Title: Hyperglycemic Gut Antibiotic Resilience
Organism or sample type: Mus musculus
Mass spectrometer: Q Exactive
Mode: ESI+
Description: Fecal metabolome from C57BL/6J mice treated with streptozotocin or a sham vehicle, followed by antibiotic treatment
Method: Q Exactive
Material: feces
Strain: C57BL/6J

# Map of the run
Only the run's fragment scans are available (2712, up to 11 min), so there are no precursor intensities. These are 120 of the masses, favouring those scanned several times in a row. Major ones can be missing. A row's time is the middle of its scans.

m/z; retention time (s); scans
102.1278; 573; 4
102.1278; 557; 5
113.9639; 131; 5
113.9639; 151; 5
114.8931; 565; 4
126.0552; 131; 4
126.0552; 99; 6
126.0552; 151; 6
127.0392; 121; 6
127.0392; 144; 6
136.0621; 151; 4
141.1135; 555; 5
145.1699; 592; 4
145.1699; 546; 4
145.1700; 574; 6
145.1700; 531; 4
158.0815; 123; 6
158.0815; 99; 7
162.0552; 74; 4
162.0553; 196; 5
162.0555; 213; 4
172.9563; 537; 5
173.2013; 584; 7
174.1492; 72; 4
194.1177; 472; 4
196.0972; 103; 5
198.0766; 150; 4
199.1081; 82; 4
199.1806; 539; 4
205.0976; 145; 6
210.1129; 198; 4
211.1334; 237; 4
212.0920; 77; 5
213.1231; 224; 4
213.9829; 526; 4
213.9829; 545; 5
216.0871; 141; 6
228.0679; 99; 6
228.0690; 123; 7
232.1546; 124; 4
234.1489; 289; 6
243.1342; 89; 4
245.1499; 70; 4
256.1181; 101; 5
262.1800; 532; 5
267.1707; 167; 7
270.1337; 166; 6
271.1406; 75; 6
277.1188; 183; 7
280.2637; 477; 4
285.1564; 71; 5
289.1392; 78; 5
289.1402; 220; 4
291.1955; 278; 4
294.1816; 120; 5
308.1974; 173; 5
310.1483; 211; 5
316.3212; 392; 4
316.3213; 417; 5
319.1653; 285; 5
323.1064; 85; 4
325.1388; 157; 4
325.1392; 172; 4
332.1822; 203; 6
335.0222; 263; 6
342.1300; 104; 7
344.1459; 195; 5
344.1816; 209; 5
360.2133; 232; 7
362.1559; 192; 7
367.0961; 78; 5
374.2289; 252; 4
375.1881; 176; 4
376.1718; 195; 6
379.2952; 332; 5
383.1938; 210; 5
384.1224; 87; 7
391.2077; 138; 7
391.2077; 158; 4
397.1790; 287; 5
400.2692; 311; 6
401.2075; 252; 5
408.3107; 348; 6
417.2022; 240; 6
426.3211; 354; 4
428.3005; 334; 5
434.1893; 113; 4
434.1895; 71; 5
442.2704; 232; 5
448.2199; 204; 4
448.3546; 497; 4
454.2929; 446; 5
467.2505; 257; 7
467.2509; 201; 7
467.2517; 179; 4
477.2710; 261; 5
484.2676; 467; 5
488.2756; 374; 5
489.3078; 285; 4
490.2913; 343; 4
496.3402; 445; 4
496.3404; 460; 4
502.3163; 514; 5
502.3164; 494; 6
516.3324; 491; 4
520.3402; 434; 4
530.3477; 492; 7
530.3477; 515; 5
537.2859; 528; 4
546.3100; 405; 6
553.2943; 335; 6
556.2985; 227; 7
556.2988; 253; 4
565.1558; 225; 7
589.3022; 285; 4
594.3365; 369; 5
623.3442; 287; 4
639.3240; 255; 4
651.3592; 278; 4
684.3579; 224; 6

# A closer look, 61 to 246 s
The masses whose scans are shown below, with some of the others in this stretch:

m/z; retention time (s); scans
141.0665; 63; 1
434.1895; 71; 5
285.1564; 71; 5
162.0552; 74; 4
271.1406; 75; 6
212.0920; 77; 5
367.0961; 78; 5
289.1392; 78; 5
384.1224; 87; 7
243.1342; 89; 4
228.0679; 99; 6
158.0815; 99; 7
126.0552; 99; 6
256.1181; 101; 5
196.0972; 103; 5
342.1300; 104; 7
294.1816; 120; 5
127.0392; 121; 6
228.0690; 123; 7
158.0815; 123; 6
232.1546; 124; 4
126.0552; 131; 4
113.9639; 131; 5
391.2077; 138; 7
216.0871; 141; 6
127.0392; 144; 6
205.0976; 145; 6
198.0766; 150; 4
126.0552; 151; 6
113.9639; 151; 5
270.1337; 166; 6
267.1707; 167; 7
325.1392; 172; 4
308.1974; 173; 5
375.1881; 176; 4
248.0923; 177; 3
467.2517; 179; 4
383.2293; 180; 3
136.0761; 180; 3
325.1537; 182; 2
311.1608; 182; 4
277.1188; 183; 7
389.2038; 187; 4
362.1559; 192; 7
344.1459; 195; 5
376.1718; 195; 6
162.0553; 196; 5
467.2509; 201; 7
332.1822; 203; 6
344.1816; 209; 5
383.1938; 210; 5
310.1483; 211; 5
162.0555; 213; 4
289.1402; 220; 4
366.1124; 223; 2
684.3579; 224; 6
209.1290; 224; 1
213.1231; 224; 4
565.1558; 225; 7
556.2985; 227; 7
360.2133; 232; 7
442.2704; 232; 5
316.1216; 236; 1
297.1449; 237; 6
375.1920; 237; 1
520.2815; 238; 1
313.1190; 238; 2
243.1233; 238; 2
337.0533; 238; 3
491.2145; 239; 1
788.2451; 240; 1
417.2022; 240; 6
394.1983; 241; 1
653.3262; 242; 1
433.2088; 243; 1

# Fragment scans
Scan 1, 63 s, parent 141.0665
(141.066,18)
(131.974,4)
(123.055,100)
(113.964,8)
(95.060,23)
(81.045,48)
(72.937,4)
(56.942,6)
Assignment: Tentatively imidazole propionate, O=C(O)CCc1c[nH]cn1 (C6H8N2O2, [M+H]+). Likely class: Azoles.
Candidates for C6H8N2O2 [M+H]+, with the chance of each: imidazole propionate, O=C(O)CCc1c[nH]cn1, p=0.53 | 2-(1,2-dihydropyrazin-2-yl)acetic acid, O=C(O)CC1C=NC=CN1, p=0.05 | none of these, p=0.42
Fragment ions: 141.066 C6H9N2O2+ precursor | 123.055 C6H7N2O+ | 95.060 C5H7N2+ | 81.045 C4H5N2+

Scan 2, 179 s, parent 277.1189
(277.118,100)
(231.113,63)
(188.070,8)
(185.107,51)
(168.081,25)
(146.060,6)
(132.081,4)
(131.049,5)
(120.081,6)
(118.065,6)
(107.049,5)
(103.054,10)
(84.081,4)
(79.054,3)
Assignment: C14H17N2O4+; most likely C14H16N2O4 as [M+H]+. No structure assigned. Likely class: Carboxylic acids and derivatives.
Candidates for C14H16N2O4 [M+H]+, with the chance of each: N#CCCC(NC(Cc1ccccc1)C(=O)O)C(=O)O (in silico), p=0.09 | 2-(1-carboxyethylamino)-3-(1H-indol-3-yl)propanoic acid, CC(NC(Cc1c[nH]c2ccccc12)C(=O)O)C(=O)O, p=0.04 | none of these, p=0.87
Fragment ions: 277.118 C14H17N2O4+ precursor | 231.113 C13H15N2O2+ | 188.070 C11H10NO2+ | 185.107 C12H13N2+ | 168.081 C12H10N+ | 146.060 C9H8NO+ | 132.081 C9H10N+ | 131.049 C9H7O+ | 120.081 C8H10N+ | 118.065 C8H8N+ | 107.049 C7H7O+ | 103.054 C8H7+ | 84.081 C5H10N+ | 79.054 C6H7+

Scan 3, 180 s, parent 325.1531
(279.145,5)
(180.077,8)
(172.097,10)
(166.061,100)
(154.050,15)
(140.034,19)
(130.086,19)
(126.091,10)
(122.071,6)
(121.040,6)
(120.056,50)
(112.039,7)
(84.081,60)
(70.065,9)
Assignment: Small ions: 172.097 C8H14NO3+, 154.050 C7H8NO3+, 140.034 C6H6NO3+, 130.086 C6H12NO2+, 126.091 C7H12NO+, 122.071 C6H8N3+, 120.056 C6H6N3+, 112.039 C5H6NO2+, 84.081 C5H10N+, 70.065 C4H8N+. Possible markers: 84.081 (lysine or pipecolate immonium). Tentative formulas, best first: C11H25N4O5S+, score 0.22.

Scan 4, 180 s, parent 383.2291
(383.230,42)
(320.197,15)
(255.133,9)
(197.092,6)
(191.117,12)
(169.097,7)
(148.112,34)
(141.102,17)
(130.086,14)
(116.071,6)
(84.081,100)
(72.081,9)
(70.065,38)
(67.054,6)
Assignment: Tentative composition C18H31N4O5+.
Fragment ions: 383.230 C18H31N4O5+ precursor | 320.197 C17H26N3O3+ | 255.133 C12H19N2O4+ | 197.092 C9H13N2O3+ | 191.117 C11H15N2O+ | 169.097 C8H13N2O2+ | 148.112 C10H14N+ | 141.102 C7H13N2O+ | 130.086 C6H12NO2+ | 116.071 C5H10NO2+ | 84.081 C5H10N+ | 72.081 C4H10N+ | 70.065 C4H8N+ | 67.054 C5H7+

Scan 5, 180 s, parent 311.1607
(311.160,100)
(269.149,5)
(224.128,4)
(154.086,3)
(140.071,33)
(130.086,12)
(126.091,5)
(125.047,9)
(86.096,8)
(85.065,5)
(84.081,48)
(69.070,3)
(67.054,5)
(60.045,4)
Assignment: C15H23N2O5+; most likely C15H22N2O5 as [M+H]+. No structure assigned. Likely class: Carboxylic acids and derivatives.
Candidates for C15H22N2O5 [M+H]+, with the chance of each: COc1cn(CCCCC(NC(C)=O)C(=O)O)c(C)cc1=O (in silico), p=0.07 | CCc1c(O)c(=O)ccn1CCCCC(NC(C)=O)C(=O)O (in silico), p=0.03 | none of these, p=0.90
Fragment ions: 311.160 C15H23N2O5+ precursor | 269.149 C13H21N2O4+ | 224.128 C12H18NO3+ | 154.086 C8H12NO2+ | 140.071 C7H10NO2+ | 130.086 C6H12NO2+ | 126.091 C7H12NO+ | 125.047 C6H7NO2+• | 86.096 C5H12N+ | 85.065 C5H9O+ | 84.081 C5H10N+ | 69.070 C5H9+ | 67.054 C5H7+ | 60.045 C2H6NO+

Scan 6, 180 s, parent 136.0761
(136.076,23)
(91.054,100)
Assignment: The ion is C8H10NO+.
Fragment ions: 136.076 C8H10NO+ precursor | 91.054 C7H7+

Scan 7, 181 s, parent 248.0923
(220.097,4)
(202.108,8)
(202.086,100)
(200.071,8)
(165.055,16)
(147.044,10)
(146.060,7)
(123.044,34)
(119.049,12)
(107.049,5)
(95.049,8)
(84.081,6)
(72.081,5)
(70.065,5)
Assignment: C13H14NO4+; most likely C13H13NO4 as [M+H]+. No structure assigned. Likely class: Carboxylic acids and derivatives.
Fragment ions: 220.097 C12H14NO3+ | 202.086 C12H12NO2+ | 200.071 C12H10NO2+ | 165.055 C9H9O3+ | 147.044 C9H7O2+ | 146.060 C9H8NO+ | 123.044 C7H7O2+ | 119.049 C8H7O+ | 107.049 C7H7O+ | 95.049 C6H7O+ | 84.081 C5H10N+ | 70.065 C4H8N+

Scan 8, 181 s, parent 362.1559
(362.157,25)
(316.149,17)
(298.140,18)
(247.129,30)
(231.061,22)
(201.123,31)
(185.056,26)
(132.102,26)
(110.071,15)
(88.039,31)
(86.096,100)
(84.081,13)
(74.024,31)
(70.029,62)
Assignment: C14H24N3O8+; most likely C14H23N3O8 as [M+H]+. No structure assigned. Likely class: Peptidomimetics.
Candidates for C14H23N3O8 [M+H]+, with the chance of each: Asp-Asp-Ile, CCC(C)C(NC(=O)C(CC(=O)O)NC(=O)C(N)CC(=O)O)C(=O)O, p=0.12 | Asp-Asp-Leu, CC(C)CC(NC(=O)C(CC(=O)O)NC(=O)C(N)CC(=O)O)C(=O)O, p=0.11 | none of these, p=0.77
Fragment ions: 362.157 C14H24N3O8+ precursor | 316.149 C13H22N3O6+ | 298.140 C13H20N3O5+ | 247.129 C10H19N2O5+ | 231.061 C8H11N2O6+ | 201.123 C9H17N2O3+ | 185.056 C7H9N2O4+ | 132.102 C6H14NO2+ | 110.071 C5H8N3+ | 88.039 C3H6NO2+ | 86.096 C5H12N+ | 84.081 C5H10N+ | 74.024 C2H4NO2+ | 70.029 C3H4NO+

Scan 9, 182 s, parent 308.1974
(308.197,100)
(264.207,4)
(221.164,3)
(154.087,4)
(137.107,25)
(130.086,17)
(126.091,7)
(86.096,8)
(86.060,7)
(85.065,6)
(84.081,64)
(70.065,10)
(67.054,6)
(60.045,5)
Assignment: The ion is C16H26N3O3+. Likely class: Carboxylic acids and derivatives.
Candidates for C16H25N3O3 [M+H]+, with the chance of each: CC(=O)NC(CCCCn1c(C)nc2c1CCCC2)C(=O)O (in silico), p=0.09 | CC(=O)NC(CCCCn1ccnc1C1CCCC1)C(=O)O (in silico), p=0.04 | none of these, p=0.87
Fragment ions: 308.197 C16H26N3O3+ precursor | 264.207 C15H26N3O+ | 221.164 C13H21N2O+ | 154.087 C8H12NO2+ | 137.107 C8H13N2+ | 130.086 C6H12NO2+ | 126.091 C7H12NO+ | 86.096 C5H12N+ | 86.060 C4H8NO+ | 85.065 C5H9O+ | 84.081 C5H10N+ | 70.065 C4H8N+ | 67.054 C5H7+ | 60.045 C2H6NO+

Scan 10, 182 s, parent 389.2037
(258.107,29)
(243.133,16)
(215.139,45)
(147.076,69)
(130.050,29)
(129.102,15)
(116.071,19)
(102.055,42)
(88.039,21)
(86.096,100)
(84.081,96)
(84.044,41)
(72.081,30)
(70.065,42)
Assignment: C16H29N4O7+; most likely C16H28N4O7 as [M+H]+. No structure assigned.
Candidates for C16H28N4O7 [M+H]+, with the chance of each: Ile-Glu-Gln, CCC(C)C(N)C(=O)NC(CCC(=O)O)C(=O)NC(CCC(N)=O)C(=O)O, p=0.07 | Leu-Glu-Gln, CC(C)CC(N)C(=O)NC(CCC(=O)O)C(=O)NC(CCC(N)=O)C(=O)O, p=0.05 | none of these, p=0.88
Fragment ions: 258.107 C10H16N3O5+ | 243.133 C11H19N2O4+ | 215.139 C10H19N2O3+ | 147.076 C5H11N2O3+ | 130.050 C5H8NO3+ | 129.102 C6H13N2O+ | 116.071 C5H10NO2+ | 102.055 C4H8NO2+ | 88.039 C3H6NO2+ | 86.096 C5H12N+ | 84.081 C5H10N+ | 84.044 C4H6NO+ | 72.081 C4H10N+ | 70.065 C4H8N+

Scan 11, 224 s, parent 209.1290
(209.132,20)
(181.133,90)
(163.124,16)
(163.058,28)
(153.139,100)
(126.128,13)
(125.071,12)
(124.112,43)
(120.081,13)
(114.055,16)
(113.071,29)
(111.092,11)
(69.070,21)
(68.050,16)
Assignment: Tentative composition C11H17N2O2+. This spectrum alone may not be enough to confirm it.
Fragment ions: 181.133 C10H17N2O+ | 163.124 C10H15N2+ | 153.139 C9H17N2+ | 126.128 C8H16N+ | 125.071 C6H9N2O+ | 124.112 C8H14N+ | 120.081 C8H10N+ | 114.055 C5H8NO2+ | 113.071 C5H9N2O+ | 111.092 C6H11N2+ | 69.070 C5H9+ | 68.050 C4H6N+

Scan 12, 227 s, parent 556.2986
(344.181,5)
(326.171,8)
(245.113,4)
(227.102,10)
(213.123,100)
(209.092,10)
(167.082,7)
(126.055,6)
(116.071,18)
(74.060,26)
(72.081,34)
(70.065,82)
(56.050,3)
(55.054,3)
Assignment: C25H42N5O9+; most likely C25H41N5O9 as [M+H]+. No structure assigned. Likely class: Polypeptides.
Candidates for C25H41N5O9 [M+H]+, with the chance of each: CC(=O)NC(C(=O)NC(C(=O)NC(C(=O)N1CCCC1C(=O)N1CCCC1C(=O)O)C(C)C)C(C)O)C(C)O (in silico), p=0.20 | none of these, p=0.80
Fragment ions: 344.181 C15H26N3O6+ | 326.171 C15H24N3O5+ | 227.102 C10H15N2O4+ | 213.123 C10H17N2O3+ | 209.092 C10H13N2O3+ | 167.082 C8H11N2O2+ | 126.055 C6H8NO2+ | 116.071 C5H10NO2+ | 74.060 C3H8NO+ | 72.081 C4H10N+ | 70.065 C4H8N+

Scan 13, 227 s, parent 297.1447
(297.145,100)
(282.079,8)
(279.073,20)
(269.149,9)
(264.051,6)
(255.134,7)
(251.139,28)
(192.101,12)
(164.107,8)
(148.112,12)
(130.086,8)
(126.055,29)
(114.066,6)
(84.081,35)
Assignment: C14H21N2O5+; most likely C14H20N2O5 as [M+H]+. No structure assigned.
Fragment ions: 297.145 C14H21N2O5+ precursor | 269.149 C13H21N2O4+ | 255.134 C12H19N2O4+ | 251.139 C13H19N2O3+ | 192.101 C11H14NO2+ | 164.107 C10H14NO+ | 148.112 C10H14N+ | 130.086 C6H12NO2+ | 126.055 C6H8NO2+ | 84.081 C5H10N+

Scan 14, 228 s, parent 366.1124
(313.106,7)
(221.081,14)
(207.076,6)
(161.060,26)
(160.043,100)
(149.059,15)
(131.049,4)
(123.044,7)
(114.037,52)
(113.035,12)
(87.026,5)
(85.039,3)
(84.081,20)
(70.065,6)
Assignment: C16H20N3O5S+; most likely C16H19N3O5S as [M+H]+. No structure assigned.
Candidates for C16H19N3O5S [M+H]+, with the chance of each: amoxicillin diketopiperazine, CC1(C)SC(C2NC(=O)C(c3ccc(O)cc3)NC2=O)NC1C(=O)O, p=0.18 | none of these, p=0.82
Fragment ions: 221.081 C12H13O4+ | 207.076 C10H11N2O3+ | 161.060 C10H9O2+ | 160.043 C6H10NO2S+ | 149.059 C9H9O2+ | 123.044 C7H7O2+ | 114.037 C5H8NS+ | 113.035 C4H5N2O2+ | 87.026 C4H7S+ | 84.081 C5H10N+ | 70.065 C4H8N+

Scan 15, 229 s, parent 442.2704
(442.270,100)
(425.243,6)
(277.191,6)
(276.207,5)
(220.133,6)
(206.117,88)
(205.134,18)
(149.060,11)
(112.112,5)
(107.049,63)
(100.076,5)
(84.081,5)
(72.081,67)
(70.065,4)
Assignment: C25H36N3O4+; most likely C25H35N3O4 as [M+H]+. No structure assigned. Likely class: Phenols.
Candidates for C25H35N3O4 [M+H]+, with the chance of each: NCCCCN(CCCNC(=O)CCc1ccc(O)cc1)C(=O)CCc1ccc(O)cc1 (in silico), p=0.17 | O=C(CCc1ccc(O)cc1)NCCCCNCCCNC(=O)CCc1ccc(O)cc1 (in silico), p=0.03 | none of these, p=0.80
Fragment ions: 442.270 C25H36N3O4+ precursor | 425.243 C25H33N2O4+ | 277.191 C16H25N2O2+ | 276.207 C16H26N3O+ | 220.133 C13H18NO2+ | 206.117 C12H16NO2+ | 205.134 C12H17N2O+ | 149.060 C9H9O2+ | 112.112 C7H14N+ | 107.049 C7H7O+ | 100.076 C5H10NO+ | 84.081 C5H10N+ | 72.081 C4H10N+ | 70.065 C4H8N+

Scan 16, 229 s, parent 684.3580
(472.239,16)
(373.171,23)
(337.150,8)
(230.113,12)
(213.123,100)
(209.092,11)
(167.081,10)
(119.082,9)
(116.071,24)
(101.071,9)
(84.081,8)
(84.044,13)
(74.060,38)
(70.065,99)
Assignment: C30H50N7O11+; most likely C30H49N7O11 as [M+H]+. No structure assigned.
Candidates for C30H49N7O11 [M+H]+, with the chance of each: CC(=O)NC(C(=O)NC(C(=O)NC(CCC(N)=O)C(=O)NC(C(=O)N1CCCC1C(=O)N1CCCC1C(=O)O)C(C)C)C(C)O)C(C)O (in silico), p=0.20 | none of these, p=0.80
Fragment ions: 472.239 C20H34N5O8+ | 230.113 C9H16N3O4+ | 213.123 C10H17N2O3+ | 209.092 C10H13N2O3+ | 167.081 C8H11N2O2+ | 119.082 C4H11N2O2+ | 116.071 C5H10NO2+ | 101.071 C4H9N2O+ | 84.081 C5H10N+ | 84.044 C4H6NO+ | 74.060 C3H8NO+ | 70.065 C4H8N+

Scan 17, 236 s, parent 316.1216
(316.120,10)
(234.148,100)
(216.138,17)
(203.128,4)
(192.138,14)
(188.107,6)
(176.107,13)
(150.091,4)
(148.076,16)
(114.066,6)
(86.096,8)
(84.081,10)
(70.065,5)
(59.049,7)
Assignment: Tentative formulas, best first: C14H22NO5S+, score 0.62. If right, neutral C14H21NO5S, [M+H]+. Under C14H22NO5S+: peaks explained: 234.148 C14H20NO2+, 216.138 C14H18NO+, 192.138 C12H18NO+, 188.107 C12H14NO+, 176.107 C11H14NO+, 148.076 C9H10NO+, 86.096 C5H12N+, 84.081 C5H10N+, 70.065 C4H8N+, 59.049 C3H7O+.

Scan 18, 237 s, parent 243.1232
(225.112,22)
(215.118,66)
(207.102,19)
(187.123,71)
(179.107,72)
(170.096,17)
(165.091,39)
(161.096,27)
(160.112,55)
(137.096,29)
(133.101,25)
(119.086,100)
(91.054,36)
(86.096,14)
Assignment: Precursor loses H2O to 225.112, 2 H2O to 207.102, CH2O2 + H2O to 179.107. Small ions: 170.096 C12H12N+, 160.112 C11H14N+, 137.096 C9H13O+, 133.101 C10H13+, 119.086 C9H11+, 91.054 C7H7+, 86.096 C5H12N+. Possible markers: 91.054 (benzyl or tropylium).

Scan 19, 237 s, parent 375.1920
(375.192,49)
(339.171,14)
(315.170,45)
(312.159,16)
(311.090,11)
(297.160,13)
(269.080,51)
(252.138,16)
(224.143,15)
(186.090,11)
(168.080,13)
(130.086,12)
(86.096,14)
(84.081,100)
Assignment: C20H27N2O5+; most likely C20H26N2O5 as [M+H]+. No structure assigned. This scan alone may not settle the call.
Fragment ions: 375.192 C20H27N2O5+ precursor | 339.171 C20H23N2O3+ | 315.170 C18H23N2O3+ | 312.159 C19H22NO3+ | 297.160 C18H21N2O2+ | 252.138 C17H18NO+ | 224.143 C16H18N+ | 186.090 C12H12NO+ | 168.080 C12H10N+ | 130.086 C6H12NO2+ | 86.096 C5H12N+ | 84.081 C5H10N+

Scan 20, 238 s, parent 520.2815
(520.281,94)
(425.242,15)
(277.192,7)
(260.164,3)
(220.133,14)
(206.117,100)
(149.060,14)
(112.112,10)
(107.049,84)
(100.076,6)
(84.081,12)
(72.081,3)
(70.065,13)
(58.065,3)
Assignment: Small ions: 112.112 C7H14N+, 107.049 C7H7O+, 100.076 C5H10NO+, 84.081 C5H10N+, 70.065 C4H8N+. Tentative formulas, best first: C30H38N3O5+, score 0.18.

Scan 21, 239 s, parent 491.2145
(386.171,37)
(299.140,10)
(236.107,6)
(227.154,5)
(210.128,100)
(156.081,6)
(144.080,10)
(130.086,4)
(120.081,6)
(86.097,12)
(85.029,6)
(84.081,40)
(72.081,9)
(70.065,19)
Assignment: Tentative composition C23H31N4O8+. This ion alone may not settle the call.
Fragment ions: 386.171 C20H24N3O5+ | 299.140 C17H19N2O3+ | 236.107 C16H14NO+ | 227.154 C15H19N2+ | 210.128 C15H16N+ | 156.081 C11H10N+ | 144.080 C10H10N+ | 130.086 C6H12NO2+ | 120.081 C8H10N+ | 86.097 C5H12N+ | 85.029 C4H5O2+ | 84.081 C5H10N+ | 72.081 C4H10N+ | 70.065 C4H8N+

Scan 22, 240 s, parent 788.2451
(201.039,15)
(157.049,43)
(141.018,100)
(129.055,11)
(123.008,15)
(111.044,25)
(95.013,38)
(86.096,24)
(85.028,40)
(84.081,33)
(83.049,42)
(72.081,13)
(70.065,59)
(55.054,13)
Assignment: Small ions: 141.018 C6H5O4+, 129.055 C6H9O3+, 111.044 C6H7O2+, 95.013 C5H3O2+, 86.096 C5H12N+, 85.028 C4H5O2+, 84.081 C5H10N+, 83.049 C5H7O+, 72.081 C4H10N+, 70.065 C4H8N+, 55.054 C4H7+. Possible markers: 86.096 (leucine or isoleucine immonium), 84.081 (lysine or pipecolate immonium), 70.065 (proline immonium).

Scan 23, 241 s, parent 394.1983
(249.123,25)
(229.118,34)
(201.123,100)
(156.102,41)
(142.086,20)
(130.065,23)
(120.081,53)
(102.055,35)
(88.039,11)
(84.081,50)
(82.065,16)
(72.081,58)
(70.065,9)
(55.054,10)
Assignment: [M+H]+ of C19H27N3O6; probably Glu-Val-Phe, CC(C)C(NC(=O)C(N)CCC(=O)O)C(=O)NC(Cc1ccccc1)C(=O)O or a near isomer.
Fragment ions: 249.123 C13H17N2O3+ | 229.118 C10H17N2O4+ | 201.123 C9H17N2O3+ | 156.102 C8H14NO2+ | 142.086 C7H12NO2+ | 130.065 C9H8N+ | 120.081 C8H10N+ | 102.055 C4H8NO2+ | 88.039 C3H6NO2+ | 84.081 C5H10N+ | 82.065 C5H8N+ | 72.081 C4H10N+ | 70.065 C4H8N+ | 55.054 C4H7+

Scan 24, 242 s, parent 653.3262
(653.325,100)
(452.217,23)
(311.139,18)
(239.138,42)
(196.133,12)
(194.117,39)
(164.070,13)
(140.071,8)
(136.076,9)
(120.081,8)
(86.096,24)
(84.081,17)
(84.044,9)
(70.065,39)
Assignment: Small ions: 140.071 C7H10NO2+, 136.076 C8H10NO+, 120.081 C8H10N+, 86.096 C5H12N+, 84.081 C5H10N+, 84.044 C4H6NO+, 70.065 C4H8N+. Possible markers: 136.076 (tyrosine immonium), 120.081 (phenylalanine immonium), 86.096 (leucine or isoleucine immonium).

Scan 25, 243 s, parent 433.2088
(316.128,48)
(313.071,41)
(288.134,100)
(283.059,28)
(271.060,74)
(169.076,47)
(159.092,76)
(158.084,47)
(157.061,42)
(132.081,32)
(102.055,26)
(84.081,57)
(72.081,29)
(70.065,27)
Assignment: C21H29N4O6+; most likely C21H28N4O6 as [M+H]+. No structure assigned.
Candidates for C21H28N4O6 [M+H]+, with the chance of each: COC(=O)CC(N)C(=O)NC(Cc1c[nH]c2ccccc12)C(=O)NC(C(=O)O)C(C)C (in silico), p=0.15 | none of these, p=0.85
Fragment ions: 316.128 C16H18N3O4+ | 288.134 C15H18N3O3+ | 271.060 C15H11O5+ | 169.076 C11H9N2+ | 159.092 C10H11N2+ | 158.084 C10H10N2+• | 157.061 C6H9N2O3+ | 132.081 C9H10N+ | 102.055 C4H8NO2+ | 84.081 C5H10N+ | 72.081 C4H10N+ | 70.065 C4H8N+

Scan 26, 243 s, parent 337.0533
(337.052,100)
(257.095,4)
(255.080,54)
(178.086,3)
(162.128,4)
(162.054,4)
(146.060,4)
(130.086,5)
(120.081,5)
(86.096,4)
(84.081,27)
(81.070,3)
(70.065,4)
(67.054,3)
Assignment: Small ions: 130.086 C6H12NO2+, 120.081 C8H10N+, 86.096 C5H12N+, 84.081 C5H10N+, 81.070 C6H9+, 70.065 C4H8N+, 67.054 C5H7+. Possible markers: 84.081 (lysine or pipecolate immonium).

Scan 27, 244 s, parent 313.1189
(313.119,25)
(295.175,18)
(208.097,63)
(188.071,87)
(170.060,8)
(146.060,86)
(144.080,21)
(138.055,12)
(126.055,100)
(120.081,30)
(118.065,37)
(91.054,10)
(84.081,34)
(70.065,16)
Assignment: C17H17N2O4+; most likely C17H16N2O4 as [M+H]+. No structure assigned. This scan alone may not settle the call.
Candidates for C17H16N2O4 [M+H]+, with the chance of each: Calipyridone C, Cc1cc(O)cc(=O)n1C(Cc1c[nH]c2ccccc12)C(=O)O, p=0.38 | none of these, p=0.62
Fragment ions: 313.119 C17H17N2O4+ precursor | 208.097 C11H14NO3+ | 188.071 C11H10NO2+ | 170.060 C11H8NO+ | 146.060 C9H8NO+ | 144.080 C10H10N+ | 138.055 C7H8NO2+ | 126.055 C6H8NO2+ | 120.081 C8H10N+ | 118.065 C8H8N+ | 91.054 C7H7+ | 84.081 C5H10N+ | 70.065 C4H8N+

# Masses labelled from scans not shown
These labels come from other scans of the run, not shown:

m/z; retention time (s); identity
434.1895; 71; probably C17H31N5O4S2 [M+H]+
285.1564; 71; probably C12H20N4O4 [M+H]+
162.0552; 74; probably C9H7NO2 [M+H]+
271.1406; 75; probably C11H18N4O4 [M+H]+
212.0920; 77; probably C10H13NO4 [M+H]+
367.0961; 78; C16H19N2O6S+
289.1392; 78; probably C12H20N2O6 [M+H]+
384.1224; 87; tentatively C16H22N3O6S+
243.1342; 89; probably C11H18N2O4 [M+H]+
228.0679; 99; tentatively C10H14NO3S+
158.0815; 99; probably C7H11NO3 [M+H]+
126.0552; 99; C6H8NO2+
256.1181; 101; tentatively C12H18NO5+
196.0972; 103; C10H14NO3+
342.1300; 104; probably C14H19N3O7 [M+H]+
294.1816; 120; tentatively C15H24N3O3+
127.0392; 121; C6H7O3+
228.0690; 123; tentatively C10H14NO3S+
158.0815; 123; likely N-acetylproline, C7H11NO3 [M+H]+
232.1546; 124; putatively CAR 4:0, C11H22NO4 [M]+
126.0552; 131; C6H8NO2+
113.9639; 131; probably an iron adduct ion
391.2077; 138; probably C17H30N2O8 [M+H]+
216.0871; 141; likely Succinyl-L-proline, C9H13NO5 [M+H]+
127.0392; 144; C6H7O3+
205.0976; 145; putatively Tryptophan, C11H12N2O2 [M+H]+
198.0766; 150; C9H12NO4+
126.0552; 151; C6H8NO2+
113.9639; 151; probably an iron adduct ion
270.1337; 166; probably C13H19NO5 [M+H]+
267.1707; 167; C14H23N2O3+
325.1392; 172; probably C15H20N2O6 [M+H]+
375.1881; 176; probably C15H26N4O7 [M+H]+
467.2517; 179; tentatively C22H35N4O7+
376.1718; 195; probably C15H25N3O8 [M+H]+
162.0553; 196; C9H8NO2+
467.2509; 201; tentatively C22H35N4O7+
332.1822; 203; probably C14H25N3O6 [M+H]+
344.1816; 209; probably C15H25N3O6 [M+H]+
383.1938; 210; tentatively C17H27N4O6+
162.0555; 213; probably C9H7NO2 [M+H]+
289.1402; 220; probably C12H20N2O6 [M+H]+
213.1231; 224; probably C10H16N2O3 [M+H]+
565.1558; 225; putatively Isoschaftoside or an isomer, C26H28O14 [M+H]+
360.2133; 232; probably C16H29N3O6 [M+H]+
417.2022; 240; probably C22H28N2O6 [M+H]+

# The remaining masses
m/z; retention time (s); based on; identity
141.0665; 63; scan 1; tentatively imidazole propionate, C6H8N2O2 [M+H]+
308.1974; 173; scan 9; C16H26N3O3+
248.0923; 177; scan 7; probably C13H13NO4 [M+H]+
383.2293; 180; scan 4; tentatively C18H31N4O5+
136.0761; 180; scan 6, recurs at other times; C8H10NO+ (perhaps background, or a peak's tail)
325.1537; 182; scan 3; unassigned
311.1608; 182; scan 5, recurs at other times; probably C15H22N2O5 [M+H]+ (perhaps background, or a peak's tail)
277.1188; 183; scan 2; probably C14H16N2O4 [M+H]+
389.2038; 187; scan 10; probably C16H28N4O7 [M+H]+
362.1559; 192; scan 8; probably C14H23N3O8 [M+H]+
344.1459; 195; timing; probably [M+H-H2O]+ of the molecule that gives 362.1559 (C14H23N3O8)
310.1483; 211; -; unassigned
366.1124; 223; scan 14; probably C16H19N3O5S [M+H]+
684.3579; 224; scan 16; probably C30H49N7O11 [M+H]+
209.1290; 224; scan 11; tentatively C11H17N2O2+
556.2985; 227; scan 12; probably C25H41N5O9 [M+H]+
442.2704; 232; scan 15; probably C25H35N3O4 [M+H]+
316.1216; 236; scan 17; unassigned
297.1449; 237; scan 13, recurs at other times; probably C14H20N2O5 [M+H]+ (perhaps background, or a peak's tail)
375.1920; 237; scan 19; probably C20H26N2O5 [M+H]+
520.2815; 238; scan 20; unassigned
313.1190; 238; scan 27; probably C17H16N2O4 [M+H]+
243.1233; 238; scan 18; unassigned
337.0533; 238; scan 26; unassigned
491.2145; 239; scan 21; tentatively C23H31N4O8+
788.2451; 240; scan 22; unassigned
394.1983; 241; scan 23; likely Glu-Val-Phe or an isomer, C19H27N3O6 [M+H]+
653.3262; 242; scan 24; unassigned
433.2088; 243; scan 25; probably C21H28N4O6 [M+H]+

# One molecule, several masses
- At 192 s, 2 masses probably come from one molecule, C14H23N3O8: 362.1559 [M+H]+ and 344.1459 [M+H-H2O]+.